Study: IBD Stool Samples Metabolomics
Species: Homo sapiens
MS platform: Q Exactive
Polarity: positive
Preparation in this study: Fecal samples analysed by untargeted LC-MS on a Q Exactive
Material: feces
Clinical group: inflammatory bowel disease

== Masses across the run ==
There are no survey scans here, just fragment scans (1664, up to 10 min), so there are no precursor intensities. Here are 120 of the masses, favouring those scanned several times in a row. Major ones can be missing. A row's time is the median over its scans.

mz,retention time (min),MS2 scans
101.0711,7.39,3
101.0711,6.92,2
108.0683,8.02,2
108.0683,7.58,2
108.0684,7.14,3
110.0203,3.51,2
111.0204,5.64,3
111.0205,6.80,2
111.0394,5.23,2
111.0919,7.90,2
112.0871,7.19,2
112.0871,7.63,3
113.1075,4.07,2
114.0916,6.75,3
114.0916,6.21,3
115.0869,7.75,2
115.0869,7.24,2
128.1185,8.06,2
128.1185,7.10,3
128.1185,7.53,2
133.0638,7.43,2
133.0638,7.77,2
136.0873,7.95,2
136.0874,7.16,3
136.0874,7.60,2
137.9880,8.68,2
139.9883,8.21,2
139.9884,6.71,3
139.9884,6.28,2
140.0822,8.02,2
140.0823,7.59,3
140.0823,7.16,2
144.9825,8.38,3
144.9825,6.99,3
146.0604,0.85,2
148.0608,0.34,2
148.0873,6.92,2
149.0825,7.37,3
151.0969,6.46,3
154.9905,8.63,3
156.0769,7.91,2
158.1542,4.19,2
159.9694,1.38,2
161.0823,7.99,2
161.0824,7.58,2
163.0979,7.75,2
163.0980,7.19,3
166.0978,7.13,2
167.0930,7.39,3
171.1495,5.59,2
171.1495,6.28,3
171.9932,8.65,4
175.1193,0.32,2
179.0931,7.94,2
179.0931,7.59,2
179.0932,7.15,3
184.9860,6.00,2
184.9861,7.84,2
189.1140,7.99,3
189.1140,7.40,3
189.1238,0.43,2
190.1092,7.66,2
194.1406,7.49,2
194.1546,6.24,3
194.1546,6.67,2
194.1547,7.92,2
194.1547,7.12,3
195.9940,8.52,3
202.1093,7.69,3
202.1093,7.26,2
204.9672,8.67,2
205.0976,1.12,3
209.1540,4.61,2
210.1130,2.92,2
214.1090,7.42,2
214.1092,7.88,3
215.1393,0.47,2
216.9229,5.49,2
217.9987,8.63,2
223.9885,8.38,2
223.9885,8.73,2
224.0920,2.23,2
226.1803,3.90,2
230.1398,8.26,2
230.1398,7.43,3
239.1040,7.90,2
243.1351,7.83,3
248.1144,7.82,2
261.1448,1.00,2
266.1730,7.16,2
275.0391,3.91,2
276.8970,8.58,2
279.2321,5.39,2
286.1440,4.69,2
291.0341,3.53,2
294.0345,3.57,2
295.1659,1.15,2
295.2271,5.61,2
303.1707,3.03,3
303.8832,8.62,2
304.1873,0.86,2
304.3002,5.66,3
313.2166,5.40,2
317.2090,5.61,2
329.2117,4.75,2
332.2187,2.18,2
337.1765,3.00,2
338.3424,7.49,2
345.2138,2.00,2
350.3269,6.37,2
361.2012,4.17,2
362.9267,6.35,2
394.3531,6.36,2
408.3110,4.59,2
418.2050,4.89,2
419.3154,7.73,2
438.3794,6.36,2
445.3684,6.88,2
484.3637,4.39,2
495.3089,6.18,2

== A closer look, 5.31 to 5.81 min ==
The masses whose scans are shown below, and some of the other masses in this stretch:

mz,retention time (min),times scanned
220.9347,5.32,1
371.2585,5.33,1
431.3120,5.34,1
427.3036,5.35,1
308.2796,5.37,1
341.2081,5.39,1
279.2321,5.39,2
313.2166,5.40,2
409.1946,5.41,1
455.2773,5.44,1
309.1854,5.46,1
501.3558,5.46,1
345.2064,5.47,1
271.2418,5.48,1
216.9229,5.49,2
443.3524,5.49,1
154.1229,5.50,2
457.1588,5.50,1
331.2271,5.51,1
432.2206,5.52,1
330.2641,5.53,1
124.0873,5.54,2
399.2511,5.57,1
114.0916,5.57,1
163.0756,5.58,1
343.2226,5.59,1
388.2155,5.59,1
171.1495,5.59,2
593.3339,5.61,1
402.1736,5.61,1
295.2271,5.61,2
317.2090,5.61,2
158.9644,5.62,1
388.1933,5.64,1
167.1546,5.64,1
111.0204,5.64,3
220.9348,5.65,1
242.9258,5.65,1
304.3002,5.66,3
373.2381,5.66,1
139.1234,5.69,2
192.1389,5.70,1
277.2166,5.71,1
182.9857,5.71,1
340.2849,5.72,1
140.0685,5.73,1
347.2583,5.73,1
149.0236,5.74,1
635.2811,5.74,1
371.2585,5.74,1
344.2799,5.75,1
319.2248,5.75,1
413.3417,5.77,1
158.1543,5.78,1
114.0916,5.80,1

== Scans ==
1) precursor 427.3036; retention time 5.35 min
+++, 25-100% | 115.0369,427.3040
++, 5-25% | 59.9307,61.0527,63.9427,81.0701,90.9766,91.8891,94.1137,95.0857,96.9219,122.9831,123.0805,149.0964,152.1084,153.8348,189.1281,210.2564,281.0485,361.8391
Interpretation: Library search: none. Formula: undetermined. By mass alone: 149.0964 C10H13O+, 123.0805 C8H11O+, 95.0857 C7H11+, 81.0701 C6H9+.

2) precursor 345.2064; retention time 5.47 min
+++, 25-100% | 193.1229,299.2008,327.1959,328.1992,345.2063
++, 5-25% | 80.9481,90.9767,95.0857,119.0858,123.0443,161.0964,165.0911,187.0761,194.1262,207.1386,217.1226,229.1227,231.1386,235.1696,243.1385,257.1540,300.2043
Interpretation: Formula C21H28O4, ion [M+H]+. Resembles 11-Nor-9-carboxy-.DELTA.9-THC (CCCCCc1cc(O)c2c(c1)OC(C)(C)C1CCC(C(=O)O)=CC21) but not peak for peak; possibly an isomer.
Annotated peaks:
  95.0857 = C7H11+
  119.0858 = C9H11+
  123.0443 = C7H7O2+
  161.0964 = C11H13O+
  165.0911 = C10H13O2+
  187.0761 = C12H11O2+
  193.1229 = C12H17O2+
  217.1226 = C14H17O2+
  229.1227 = C15H17O2+
  231.1386 = C15H19O2+
  257.1540 = C17H21O2+ (loss of C4H8O2)
  299.2008 = C20H27O2+ (loss of CH2O2)
  327.1959 = C21H27O3+ (loss of H2O)
  345.2063 = C21H29O4+ precursor

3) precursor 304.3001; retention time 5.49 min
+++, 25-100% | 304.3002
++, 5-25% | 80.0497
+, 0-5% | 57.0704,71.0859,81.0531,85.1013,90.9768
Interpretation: Composition C21H38N+; not identified further.
Annotated peaks:
  57.0704 = C4H9+
  71.0859 = C5H11+
  80.0497 = C5H6N+
  85.1013 = C6H13+
  304.3002 = C21H38N+ precursor

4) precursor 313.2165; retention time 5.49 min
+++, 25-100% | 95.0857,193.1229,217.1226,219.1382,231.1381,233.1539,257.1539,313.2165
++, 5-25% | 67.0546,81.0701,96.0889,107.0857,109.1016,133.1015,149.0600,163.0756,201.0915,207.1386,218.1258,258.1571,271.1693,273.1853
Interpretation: Composition C21H29O2+; not identified further.
Annotated peaks:
  67.0546 = C5H7+
  81.0701 = C6H9+
  95.0857 = C7H11+
  107.0857 = C8H11+
  109.1016 = C8H13+
  133.1015 = C10H13+
  149.0600 = C9H9O2+
  163.0756 = C10H11O2+
  193.1229 = C12H17O2+
  201.0915 = C13H13O2+
  207.1386 = C13H19O2+
  217.1226 = C14H17O2+ (loss of C7H12)
  219.1382 = C14H19O2+ (loss of C7H10)
  231.1381 = C15H19O2+ (loss of C6H10)
  233.1539 = C15H21O2+ (loss of C6H8)
  257.1539 = C17H21O2+ (loss of C4H8)
  271.1693 = C18H23O2+ (loss of C3H6)
  273.1853 = C18H25O2+ (loss of C3H4)
  313.2165 = C21H29O2+ precursor

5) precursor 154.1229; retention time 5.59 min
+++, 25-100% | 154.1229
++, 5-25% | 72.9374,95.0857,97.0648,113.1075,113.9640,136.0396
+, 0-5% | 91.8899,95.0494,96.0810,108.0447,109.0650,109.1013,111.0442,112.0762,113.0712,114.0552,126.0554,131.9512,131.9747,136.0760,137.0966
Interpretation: Best ion formula, uncertain: C9H16NO+.

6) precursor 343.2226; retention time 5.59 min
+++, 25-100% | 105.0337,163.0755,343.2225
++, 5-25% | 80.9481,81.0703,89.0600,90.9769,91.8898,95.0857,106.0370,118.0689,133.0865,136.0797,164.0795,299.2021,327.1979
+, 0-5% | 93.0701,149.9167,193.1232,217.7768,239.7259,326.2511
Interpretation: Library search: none. Candidate ion formulas, none certain: C17H31N2O5+ 0.23. By mass alone: 133.0865 C6H13O3+, 95.0857 C7H11+, 89.0600 C4H9O2+, 81.0703 C6H9+.

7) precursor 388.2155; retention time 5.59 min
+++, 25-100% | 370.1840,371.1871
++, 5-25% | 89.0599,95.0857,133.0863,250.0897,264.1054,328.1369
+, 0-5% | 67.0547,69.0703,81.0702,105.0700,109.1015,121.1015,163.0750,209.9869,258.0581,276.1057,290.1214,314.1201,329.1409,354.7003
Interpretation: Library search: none. Formula: undetermined. By mass alone: 133.0863 C6H13O3+, 95.0857 C7H11+, 89.0599 C4H9O2+.

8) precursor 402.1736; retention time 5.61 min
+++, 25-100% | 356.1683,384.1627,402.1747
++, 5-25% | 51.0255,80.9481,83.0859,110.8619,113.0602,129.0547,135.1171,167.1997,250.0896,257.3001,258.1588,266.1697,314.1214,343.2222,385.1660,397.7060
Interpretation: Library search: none. Candidate ion formulas, none certain: C16H29NNaO9+ 0.62; C22H28NO4S+ 0.37. If right, neutral C16H29NO9, [M+Na]+. If C16H29NNaO9+: assigned ions: 384.1627 C16H27NNaO8+, 356.1683 C15H27NNaO7+, 314.1214 C12H21NNaO7+, 250.0896 C7H17NNaO7+, 135.1171 C10H15+, 129.0547 C6H9O3+, 113.0602 C6H9O2+, 83.0859 C6H11+. Losses from the precursor: H2O to 384.1627, CH2O2 to 356.1683.

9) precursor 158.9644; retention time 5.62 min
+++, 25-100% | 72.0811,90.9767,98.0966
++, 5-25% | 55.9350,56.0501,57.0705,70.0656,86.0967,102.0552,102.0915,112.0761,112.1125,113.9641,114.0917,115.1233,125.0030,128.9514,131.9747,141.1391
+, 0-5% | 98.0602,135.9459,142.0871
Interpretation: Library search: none. Formula: undetermined.

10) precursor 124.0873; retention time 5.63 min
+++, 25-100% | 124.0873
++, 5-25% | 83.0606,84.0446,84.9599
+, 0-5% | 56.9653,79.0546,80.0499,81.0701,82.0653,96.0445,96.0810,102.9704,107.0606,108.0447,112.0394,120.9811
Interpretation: Best ion formula, uncertain: C6H10N3+. The call may need more than this one scan.

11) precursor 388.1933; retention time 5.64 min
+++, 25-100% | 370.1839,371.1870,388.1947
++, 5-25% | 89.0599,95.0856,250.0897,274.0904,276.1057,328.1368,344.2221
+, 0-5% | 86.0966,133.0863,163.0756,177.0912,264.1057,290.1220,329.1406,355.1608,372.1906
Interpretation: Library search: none. Candidate ion formulas, none certain: C22H30NO3S+ 0.42. Losses from the precursor: H2O to 370.1839. By mass alone: 95.0856 C7H11+, 89.0599 C4H9O2+.

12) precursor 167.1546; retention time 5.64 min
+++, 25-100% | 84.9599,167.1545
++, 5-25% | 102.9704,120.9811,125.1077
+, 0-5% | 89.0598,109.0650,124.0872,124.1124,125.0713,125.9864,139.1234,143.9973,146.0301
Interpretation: Best ion formula, uncertain: C10H19N2+. The call may need more than this one scan.

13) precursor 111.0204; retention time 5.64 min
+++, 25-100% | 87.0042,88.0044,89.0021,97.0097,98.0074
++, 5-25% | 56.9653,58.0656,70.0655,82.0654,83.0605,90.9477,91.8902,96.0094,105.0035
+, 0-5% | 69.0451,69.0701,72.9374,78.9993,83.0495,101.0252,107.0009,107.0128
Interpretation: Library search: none. Formula: undetermined.

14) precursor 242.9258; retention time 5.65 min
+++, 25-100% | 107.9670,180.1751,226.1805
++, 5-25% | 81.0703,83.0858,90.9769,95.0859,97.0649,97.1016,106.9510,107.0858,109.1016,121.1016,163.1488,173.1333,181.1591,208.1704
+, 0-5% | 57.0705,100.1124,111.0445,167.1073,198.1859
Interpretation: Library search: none. Formula: undetermined.

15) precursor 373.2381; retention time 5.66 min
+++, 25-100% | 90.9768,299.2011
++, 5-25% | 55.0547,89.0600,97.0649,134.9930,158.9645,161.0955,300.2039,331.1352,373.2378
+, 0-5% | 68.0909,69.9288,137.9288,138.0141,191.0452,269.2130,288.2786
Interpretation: Best ion formula, uncertain: C23H33O4+.
Annotated peaks:
  55.0547 = C4H7+
  97.0649 = C6H9O+
  161.0955 = C11H13O+
  299.2011 = C20H27O2+ (loss of C3H6O2)
  373.2378 = C23H33O4+ precursor
Structure candidates for C23H32O4 [M+H]+, most likely first:
  CCOC(=O)CC1CC(=O)C2(C)CCC3C(CCC4=CC(=O)CCC43C)C12 0.13
  something else 0.87

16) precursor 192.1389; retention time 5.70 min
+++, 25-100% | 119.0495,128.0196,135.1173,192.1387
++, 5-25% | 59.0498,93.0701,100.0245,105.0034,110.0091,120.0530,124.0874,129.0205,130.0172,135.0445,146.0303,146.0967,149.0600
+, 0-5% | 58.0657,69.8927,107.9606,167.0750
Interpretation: Best ion formula, uncertain: C12H18NO+.

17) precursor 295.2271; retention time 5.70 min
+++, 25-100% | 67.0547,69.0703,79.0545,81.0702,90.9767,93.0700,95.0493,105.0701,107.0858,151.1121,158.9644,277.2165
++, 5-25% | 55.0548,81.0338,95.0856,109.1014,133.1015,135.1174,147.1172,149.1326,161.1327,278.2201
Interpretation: Ion C18H31O3+, likely [M+H]+ of C18H30O3; structure open.
Annotated peaks:
  55.0548 = C4H7+
  67.0547 = C5H7+
  69.0703 = C5H9+
  79.0545 = C6H7+
  81.0338 = C5H5O+
  81.0702 = C6H9+
  93.0700 = C7H9+
  95.0493 = C6H7O+
  95.0856 = C7H11+
  105.0701 = C8H9+
  107.0858 = C8H11+
  109.1014 = C8H13+
  133.1015 = C10H13+
  135.1174 = C10H15+
  147.1172 = C11H15+
  149.1326 = C11H17+
  151.1121 = C10H15O+
  161.1327 = C12H17+
  277.2165 = C18H29O2+ (loss of H2O)

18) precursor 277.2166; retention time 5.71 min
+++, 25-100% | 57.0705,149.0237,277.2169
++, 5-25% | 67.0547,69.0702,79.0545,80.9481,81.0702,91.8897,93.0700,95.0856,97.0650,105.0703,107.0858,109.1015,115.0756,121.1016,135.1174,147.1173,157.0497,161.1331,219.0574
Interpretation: Composition C18H29O2+; not identified further.
Annotated peaks:
  57.0705 = C4H9+
  67.0547 = C5H7+
  69.0702 = C5H9+
  79.0545 = C6H7+
  81.0702 = C6H9+
  93.0700 = C7H9+
  95.0856 = C7H11+
  97.0650 = C6H9O+
  105.0703 = C8H9+
  107.0858 = C8H11+
  109.1015 = C8H13+
  115.0756 = C6H11O2+
  121.1016 = C9H13+
  135.1174 = C10H15+
  147.1173 = C11H15+
  161.1331 = C12H17+
  277.2169 = C18H29O2+ precursor

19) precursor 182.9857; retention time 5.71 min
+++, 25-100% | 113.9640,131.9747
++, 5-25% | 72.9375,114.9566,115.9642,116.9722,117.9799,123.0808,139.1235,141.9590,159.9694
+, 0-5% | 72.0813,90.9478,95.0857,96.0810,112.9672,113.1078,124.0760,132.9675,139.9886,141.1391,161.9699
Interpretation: Reads as inorganic or metal-containing ion.

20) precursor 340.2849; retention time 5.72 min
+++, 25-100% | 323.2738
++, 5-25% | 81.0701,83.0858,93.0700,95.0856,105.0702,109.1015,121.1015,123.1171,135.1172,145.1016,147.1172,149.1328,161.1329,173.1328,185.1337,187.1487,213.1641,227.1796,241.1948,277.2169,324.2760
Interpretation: Composition C20H38NO3+; not identified further.
Annotated peaks:
  81.0701 = C6H9+
  83.0858 = C6H11+
  93.0700 = C7H9+
  95.0856 = C7H11+
  105.0702 = C8H9+
  109.1015 = C8H13+
  121.1015 = C9H13+
  123.1171 = C9H15+
  135.1172 = C10H15+
  145.1016 = C11H13+
  147.1172 = C11H15+
  149.1328 = C11H17+
  161.1329 = C12H17+
  173.1328 = C13H17+
  185.1337 = C14H17+
  187.1487 = C14H19+
  227.1796 = C17H23+
  241.1948 = C18H25+
  277.2169 = C18H29O2+

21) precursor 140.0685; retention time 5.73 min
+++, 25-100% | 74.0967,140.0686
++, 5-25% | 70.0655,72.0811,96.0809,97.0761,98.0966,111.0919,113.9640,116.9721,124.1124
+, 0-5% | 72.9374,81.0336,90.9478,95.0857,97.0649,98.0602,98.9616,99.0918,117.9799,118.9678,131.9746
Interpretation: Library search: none. Formula: undetermined. By mass alone: 72.0811 C4H10N+, 70.0655 C4H8N+. Possible markers: 70.0655 (proline immonium).

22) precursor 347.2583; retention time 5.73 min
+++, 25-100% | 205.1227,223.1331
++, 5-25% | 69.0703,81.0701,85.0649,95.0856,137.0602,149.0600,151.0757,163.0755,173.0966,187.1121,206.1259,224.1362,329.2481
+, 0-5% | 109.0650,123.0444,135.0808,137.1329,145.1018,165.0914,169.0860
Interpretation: Composition C22H35O3+; not identified further.
Annotated peaks:
  69.0703 = C5H9+
  81.0701 = C6H9+
  85.0649 = C5H9O+
  95.0856 = C7H11+
  109.0650 = C7H9O+
  123.0444 = C7H7O2+
  135.0808 = C9H11O+
  137.0602 = C8H9O2+
  145.1018 = C11H13+
  149.0600 = C9H9O2+
  151.0757 = C9H11O2+
  163.0755 = C10H11O2+
  165.0914 = C10H13O2+
  169.0860 = C9H13O3+
  173.0966 = C12H13O+
  187.1121 = C13H15O+
  205.1227 = C13H17O2+
  223.1331 = C13H19O3+
  329.2481 = C22H33O2+ (loss of H2O)

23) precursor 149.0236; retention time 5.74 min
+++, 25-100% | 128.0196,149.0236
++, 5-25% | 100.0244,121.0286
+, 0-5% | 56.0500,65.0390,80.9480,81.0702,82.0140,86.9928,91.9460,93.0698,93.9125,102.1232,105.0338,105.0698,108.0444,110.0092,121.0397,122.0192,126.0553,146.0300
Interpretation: Composition C8H5O3+; not identified further. This scan alone may not settle the call.

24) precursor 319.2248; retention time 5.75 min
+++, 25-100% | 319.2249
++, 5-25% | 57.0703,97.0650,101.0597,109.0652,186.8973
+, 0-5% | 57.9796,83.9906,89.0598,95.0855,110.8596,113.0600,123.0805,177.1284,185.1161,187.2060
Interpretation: Likely the lipid FA 18:2;O (C18H32O3, [M+Na]+). This ion alone may not settle the call.
Annotated peaks:
  57.0703 = C4H9+
  95.0855 = C7H11+
  97.0650 = C6H9O+
  101.0597 = C5H9O2+
  109.0652 = C7H9O+
  113.0600 = C6H9O2+
  123.0805 = C8H11O+
  177.1284 = C12H17O+
  185.1161 = C8H18NaO3+
  187.2060 = C12H27O+
  319.2249 = C18H32NaO3+ precursor

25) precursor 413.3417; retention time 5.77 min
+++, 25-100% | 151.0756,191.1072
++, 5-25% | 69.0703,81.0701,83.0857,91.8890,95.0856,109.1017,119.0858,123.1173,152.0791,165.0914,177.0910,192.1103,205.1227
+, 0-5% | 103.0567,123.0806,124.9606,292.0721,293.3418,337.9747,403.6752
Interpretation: Tentatively CC(C)=CCCC(C)CCCC(C)=CCCC1(C)CCc2cc(O)c(C)c(C)c2O1 or a related isomer (C28H44O2, [M+H]+).
Annotated peaks:
  69.0703 = C5H9+
  81.0701 = C6H9+
  83.0857 = C6H11+
  95.0856 = C7H11+
  109.1017 = C8H13+
  119.0858 = C9H11+
  123.1173 = C9H15+
  151.0756 = C9H11O2+
  165.0914 = C10H13O2+
  177.0910 = C11H13O2+
  191.1072 = C12H15O2+
  205.1227 = C13H17O2+
Structure candidates for C28H44O2 [M+H]+, most likely first:
  CC(C)=CCCC(C)CCCC(C)=CCCC1(C)CCc2cc(O)c(C)c(C)c2O1 0.31
  CC(=CCCC1(C)CCc2c(C)c(O)cc(C)c2O1)CCC=C(C)CCCC(C)C 0.18
  C=CC(C(C)CCC=C(C)CCCC(C)C)C1(C)CCc2c(C)c(O)cc(C)c2O1 0.04
  something else 0.47

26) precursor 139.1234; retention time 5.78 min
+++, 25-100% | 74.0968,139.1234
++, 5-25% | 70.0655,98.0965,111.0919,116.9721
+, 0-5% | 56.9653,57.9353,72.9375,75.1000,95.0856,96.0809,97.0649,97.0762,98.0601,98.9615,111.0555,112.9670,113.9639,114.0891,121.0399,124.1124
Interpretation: Best ion formula, uncertain: C8H15N2+. This scan alone may not settle the call.
Annotated peaks:
  70.0655 = C4H8N+ (loss of C4H7N)
  74.0968 = C4H12N+ (loss of C4H3N)
  96.0809 = C6H10N+ (loss of C2H5N)
  97.0762 = C5H9N2+ (loss of C3H6)
  98.0965 = C6H12N+ (loss of C2H3N)
  111.0919 = C6H11N2+ (loss of C2H4)
  139.1234 = C8H15N2+ precursor

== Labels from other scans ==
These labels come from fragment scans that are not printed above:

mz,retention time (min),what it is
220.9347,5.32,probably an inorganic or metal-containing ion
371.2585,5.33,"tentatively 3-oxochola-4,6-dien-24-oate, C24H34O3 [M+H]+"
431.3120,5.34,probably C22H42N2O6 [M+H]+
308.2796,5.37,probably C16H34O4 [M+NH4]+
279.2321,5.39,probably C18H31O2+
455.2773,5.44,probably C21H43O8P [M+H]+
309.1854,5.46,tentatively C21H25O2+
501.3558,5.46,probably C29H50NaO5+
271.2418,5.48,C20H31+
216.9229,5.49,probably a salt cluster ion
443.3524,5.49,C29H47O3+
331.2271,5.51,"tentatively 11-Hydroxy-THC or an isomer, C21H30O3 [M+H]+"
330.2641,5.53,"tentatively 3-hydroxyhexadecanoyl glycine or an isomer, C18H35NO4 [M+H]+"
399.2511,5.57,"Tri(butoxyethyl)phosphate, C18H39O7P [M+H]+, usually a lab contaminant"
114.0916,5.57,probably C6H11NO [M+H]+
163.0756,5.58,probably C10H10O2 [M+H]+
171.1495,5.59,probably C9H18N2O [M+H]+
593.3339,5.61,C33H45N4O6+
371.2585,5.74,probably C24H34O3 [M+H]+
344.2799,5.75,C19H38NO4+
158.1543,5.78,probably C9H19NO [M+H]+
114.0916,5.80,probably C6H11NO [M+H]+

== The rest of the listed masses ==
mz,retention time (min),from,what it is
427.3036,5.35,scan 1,unknown
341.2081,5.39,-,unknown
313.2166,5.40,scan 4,C21H29O2+
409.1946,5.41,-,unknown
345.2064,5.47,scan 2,"tentatively 11-Nor-9-carboxy-.DELTA.9-THC or an isomer, C21H28O4 [M+H]+"
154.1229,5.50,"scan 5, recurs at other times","tentatively C9H16NO+ (perhaps background, or a peak's tail)"
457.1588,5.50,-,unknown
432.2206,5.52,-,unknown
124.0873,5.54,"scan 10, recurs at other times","tentatively C6H10N3+ (perhaps background, or a peak's tail)"
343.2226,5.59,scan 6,unknown
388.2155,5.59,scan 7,unknown
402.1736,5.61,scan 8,unknown
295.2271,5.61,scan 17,probably C18H30O3 [M+H]+
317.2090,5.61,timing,probably [M+Na]+ of the molecule that gives 295.2271 (C18H30O3)
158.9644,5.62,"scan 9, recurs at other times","unknown (perhaps background, or a peak's tail)"
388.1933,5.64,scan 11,unknown
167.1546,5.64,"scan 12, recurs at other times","tentatively C10H19N2+ (perhaps background, or a peak's tail)"
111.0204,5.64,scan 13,unknown
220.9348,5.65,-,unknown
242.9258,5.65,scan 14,unknown
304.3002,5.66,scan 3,C21H38N+
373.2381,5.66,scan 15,tentatively C23H33O4+
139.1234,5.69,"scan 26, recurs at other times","tentatively C8H15N2+ (perhaps background, or a peak's tail)"
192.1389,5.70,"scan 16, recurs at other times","tentatively C12H18NO+ (perhaps background, or a peak's tail)"
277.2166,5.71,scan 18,C18H29O2+
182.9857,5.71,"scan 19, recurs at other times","probably an inorganic or metal-containing ion (perhaps background, or a peak's tail)"
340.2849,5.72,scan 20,C20H38NO3+
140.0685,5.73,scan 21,unknown
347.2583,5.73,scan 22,C22H35O3+
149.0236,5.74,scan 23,probably C8H5O3+
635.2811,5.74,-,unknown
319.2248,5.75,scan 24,"likely FA 18:2;O, C18H32O3 [M+Na]+"
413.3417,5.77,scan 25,"tentatively CC(C)=CCCC(C)CCCC(C)=CCCC1(C)CCc2cc(O)c(C)c(C)c2O1 or an isomer, C28H44O2 [M+H]+"

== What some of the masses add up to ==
- At 5.61 min, 2 masses probably come from one molecule, C18H30O3: 295.2271 [M+H]+ and 317.2090 [M+Na]+.